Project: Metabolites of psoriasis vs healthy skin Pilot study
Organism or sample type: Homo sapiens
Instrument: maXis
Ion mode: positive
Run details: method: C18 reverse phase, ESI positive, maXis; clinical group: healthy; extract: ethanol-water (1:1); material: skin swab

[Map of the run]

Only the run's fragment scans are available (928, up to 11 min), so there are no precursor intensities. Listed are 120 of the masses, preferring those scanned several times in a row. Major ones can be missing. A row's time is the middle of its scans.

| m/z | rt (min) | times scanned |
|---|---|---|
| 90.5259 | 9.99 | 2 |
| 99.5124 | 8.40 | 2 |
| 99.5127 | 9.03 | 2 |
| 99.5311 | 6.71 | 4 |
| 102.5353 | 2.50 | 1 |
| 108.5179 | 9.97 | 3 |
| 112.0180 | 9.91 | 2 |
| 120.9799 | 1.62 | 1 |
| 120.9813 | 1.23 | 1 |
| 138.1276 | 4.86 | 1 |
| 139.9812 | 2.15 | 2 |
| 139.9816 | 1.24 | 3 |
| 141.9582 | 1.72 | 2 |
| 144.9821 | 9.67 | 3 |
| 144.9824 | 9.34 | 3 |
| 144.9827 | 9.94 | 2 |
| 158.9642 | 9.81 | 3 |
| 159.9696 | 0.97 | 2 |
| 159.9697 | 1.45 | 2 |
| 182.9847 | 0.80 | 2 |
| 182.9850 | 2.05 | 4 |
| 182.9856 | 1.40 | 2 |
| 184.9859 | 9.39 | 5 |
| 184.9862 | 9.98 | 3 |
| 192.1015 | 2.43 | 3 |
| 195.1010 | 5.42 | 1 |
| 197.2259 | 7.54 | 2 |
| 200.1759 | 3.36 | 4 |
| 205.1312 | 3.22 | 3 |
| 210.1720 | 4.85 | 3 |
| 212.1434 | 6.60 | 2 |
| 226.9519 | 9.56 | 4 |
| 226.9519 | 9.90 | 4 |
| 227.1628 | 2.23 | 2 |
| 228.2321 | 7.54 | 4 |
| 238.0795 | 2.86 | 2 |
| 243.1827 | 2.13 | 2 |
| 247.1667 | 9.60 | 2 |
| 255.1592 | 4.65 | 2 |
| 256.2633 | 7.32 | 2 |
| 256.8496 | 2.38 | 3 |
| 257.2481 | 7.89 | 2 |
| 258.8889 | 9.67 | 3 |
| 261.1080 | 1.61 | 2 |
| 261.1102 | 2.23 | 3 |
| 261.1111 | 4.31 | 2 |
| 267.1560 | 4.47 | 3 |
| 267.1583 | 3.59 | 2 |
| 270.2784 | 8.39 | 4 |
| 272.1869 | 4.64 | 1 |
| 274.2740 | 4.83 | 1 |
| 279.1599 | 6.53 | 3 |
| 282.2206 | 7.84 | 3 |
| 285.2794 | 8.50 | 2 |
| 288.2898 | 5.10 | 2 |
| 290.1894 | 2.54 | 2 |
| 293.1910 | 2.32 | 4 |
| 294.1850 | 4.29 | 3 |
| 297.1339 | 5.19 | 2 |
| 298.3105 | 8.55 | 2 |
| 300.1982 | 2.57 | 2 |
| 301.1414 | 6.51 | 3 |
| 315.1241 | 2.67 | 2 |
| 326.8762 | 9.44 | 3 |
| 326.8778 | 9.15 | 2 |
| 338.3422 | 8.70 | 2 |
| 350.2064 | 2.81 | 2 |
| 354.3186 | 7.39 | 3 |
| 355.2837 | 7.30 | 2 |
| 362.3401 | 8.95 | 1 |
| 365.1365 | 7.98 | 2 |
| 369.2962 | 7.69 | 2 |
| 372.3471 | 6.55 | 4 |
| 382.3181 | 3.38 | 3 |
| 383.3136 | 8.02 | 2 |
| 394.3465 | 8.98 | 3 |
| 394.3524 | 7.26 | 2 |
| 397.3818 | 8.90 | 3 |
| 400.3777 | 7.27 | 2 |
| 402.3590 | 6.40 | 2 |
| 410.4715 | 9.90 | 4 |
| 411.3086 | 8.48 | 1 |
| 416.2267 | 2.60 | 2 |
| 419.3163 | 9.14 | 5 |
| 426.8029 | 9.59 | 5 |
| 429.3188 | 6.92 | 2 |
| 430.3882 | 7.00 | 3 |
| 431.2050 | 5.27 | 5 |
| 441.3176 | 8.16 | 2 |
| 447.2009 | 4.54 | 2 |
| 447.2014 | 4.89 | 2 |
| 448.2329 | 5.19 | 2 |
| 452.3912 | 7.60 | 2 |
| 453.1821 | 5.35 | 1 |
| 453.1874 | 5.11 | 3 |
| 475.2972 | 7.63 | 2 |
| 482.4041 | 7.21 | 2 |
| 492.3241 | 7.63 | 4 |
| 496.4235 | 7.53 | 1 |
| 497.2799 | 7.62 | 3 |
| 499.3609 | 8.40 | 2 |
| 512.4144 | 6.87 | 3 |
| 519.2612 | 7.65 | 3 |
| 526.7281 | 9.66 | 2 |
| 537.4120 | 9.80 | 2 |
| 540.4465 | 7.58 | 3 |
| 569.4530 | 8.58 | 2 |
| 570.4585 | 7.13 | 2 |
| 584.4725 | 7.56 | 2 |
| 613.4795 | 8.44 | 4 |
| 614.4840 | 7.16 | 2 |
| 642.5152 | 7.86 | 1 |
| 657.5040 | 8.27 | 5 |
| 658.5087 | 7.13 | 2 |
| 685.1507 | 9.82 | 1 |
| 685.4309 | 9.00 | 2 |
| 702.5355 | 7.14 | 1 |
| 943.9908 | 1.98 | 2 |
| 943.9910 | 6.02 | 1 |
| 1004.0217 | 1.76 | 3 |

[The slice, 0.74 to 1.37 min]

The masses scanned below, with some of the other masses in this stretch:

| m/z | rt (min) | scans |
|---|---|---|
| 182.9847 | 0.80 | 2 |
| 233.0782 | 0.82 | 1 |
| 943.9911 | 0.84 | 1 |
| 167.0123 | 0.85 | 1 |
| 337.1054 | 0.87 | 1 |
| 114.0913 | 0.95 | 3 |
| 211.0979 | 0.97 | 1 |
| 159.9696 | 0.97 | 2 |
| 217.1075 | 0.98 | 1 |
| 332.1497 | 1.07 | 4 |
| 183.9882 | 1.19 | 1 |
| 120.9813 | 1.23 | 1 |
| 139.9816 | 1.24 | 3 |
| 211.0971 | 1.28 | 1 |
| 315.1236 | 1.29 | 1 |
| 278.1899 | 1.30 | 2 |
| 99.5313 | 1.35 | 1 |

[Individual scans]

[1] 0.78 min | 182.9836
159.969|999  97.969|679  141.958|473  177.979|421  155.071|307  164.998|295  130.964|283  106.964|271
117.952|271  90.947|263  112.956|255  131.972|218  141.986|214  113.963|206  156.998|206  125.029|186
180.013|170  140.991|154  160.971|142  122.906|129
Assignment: Likely inorganic or metal-containing ion. (p = 0.65)

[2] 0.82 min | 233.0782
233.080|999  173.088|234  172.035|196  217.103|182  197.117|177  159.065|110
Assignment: Tentative composition C11H14NaO4+. This ion alone may not settle the call.

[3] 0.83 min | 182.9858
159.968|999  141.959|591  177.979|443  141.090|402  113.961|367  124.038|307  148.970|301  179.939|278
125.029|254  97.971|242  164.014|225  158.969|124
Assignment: Likely inorganic or metal-containing ion. (p = 0.65)

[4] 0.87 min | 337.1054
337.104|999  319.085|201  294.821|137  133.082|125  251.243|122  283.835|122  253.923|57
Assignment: Tentative composition C18H18NaO5+. This ion alone may not settle the call.

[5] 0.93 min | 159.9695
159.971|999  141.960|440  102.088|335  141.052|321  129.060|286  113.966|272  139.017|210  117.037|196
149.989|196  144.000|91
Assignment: Likely inorganic or metal-containing ion. This scan alone may not settle the call. (p = 0.78)

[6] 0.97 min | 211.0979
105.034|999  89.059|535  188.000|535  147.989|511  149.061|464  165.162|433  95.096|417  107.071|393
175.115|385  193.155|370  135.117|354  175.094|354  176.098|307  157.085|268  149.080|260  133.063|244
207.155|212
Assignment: Not annotated.

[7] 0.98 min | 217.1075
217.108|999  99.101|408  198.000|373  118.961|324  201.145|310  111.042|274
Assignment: Tentative composition C10H17O5+. This ion alone may not settle the call.

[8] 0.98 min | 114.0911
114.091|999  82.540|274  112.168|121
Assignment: Tentative composition C6H12NO+. This scan alone may not settle the call.

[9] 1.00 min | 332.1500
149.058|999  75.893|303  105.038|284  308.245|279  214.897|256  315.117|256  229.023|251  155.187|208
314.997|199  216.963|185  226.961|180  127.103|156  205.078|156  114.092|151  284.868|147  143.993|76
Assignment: Tentative composition C18H22NO5+. This scan alone may not settle the call. Some main peaks are unassigned, so the spectrum may be mixed.

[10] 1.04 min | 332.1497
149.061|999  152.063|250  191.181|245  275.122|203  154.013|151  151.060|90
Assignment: Tentative composition C18H22NO5+. Some main peaks are unassigned, so the spectrum may be mixed.

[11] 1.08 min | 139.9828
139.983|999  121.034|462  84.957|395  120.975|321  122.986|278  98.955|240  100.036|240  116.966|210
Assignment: Likely inorganic or metal-containing ion. (p = 0.65)

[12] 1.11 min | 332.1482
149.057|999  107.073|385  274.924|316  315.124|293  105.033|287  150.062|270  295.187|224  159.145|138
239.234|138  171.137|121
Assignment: Tentative composition C18H22NO5+. This scan alone may not settle the call. Some main peaks are unassigned, so the spectrum may be mixed.

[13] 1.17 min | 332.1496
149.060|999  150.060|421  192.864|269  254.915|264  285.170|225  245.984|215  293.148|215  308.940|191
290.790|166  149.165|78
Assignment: Tentative composition C18H22NO5+. Some main peaks are unassigned, so the spectrum may be mixed.

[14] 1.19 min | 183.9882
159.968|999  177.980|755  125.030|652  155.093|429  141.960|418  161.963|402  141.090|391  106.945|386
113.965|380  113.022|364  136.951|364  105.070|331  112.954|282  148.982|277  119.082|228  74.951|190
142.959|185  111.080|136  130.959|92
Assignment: Likely inorganic or metal-containing ion. (p = 0.65)

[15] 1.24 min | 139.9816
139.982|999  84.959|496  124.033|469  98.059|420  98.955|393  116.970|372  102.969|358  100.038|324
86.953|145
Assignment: Likely inorganic or metal-containing ion. (p = 0.65)

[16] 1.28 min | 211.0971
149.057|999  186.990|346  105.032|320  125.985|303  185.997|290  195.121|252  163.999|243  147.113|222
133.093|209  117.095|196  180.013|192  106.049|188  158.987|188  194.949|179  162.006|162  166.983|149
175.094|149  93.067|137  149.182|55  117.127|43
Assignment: Tentative composition C11H15O4+. This scan alone may not settle the call. Some main peaks are unassigned, so the spectrum may be mixed.

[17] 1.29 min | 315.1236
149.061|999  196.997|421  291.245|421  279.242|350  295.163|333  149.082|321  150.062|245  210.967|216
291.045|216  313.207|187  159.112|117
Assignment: Tentative composition C18H19O5+. This scan alone may not settle the call. Some main peaks are unassigned, so the spectrum may be mixed.

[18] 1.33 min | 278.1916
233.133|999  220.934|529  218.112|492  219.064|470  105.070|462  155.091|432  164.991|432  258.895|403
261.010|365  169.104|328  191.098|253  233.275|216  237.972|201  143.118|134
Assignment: Neutral losses: C2H7N to 233.133.

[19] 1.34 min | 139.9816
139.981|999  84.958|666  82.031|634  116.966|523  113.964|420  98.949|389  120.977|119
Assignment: Likely inorganic or metal-containing ion. (p = 0.65)

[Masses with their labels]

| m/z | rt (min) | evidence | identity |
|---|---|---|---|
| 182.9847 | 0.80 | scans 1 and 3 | probably an inorganic or metal-containing ion |
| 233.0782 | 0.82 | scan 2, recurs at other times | tentatively C11H14NaO4+ (perhaps background, or a peak's tail) |
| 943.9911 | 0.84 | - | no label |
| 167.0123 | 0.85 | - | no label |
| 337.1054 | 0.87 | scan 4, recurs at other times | tentatively C18H18NaO5+ (perhaps background, or a peak's tail) |
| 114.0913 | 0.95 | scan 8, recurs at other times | tentatively C6H12NO+ (perhaps background, or a peak's tail) |
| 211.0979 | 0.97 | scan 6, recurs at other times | no label (perhaps background, or a peak's tail) |
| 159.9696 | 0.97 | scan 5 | probably an inorganic or metal-containing ion |
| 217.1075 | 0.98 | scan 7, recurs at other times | tentatively C10H17O5+ (perhaps background, or a peak's tail) |
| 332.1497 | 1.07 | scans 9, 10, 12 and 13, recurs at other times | tentatively C18H22NO5+ (the spectrum may be mixed) (perhaps background, or a peak's tail) |
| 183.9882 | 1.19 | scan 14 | probably an inorganic or metal-containing ion |
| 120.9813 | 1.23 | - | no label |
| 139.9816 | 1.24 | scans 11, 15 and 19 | probably an inorganic or metal-containing ion |
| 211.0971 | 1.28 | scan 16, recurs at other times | tentatively C11H15O4+ (the spectrum may be mixed) (perhaps background, or a peak's tail) |
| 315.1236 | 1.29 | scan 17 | tentatively C18H19O5+ (the spectrum may be mixed) |
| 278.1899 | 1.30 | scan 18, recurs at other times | no label (perhaps background, or a peak's tail) |
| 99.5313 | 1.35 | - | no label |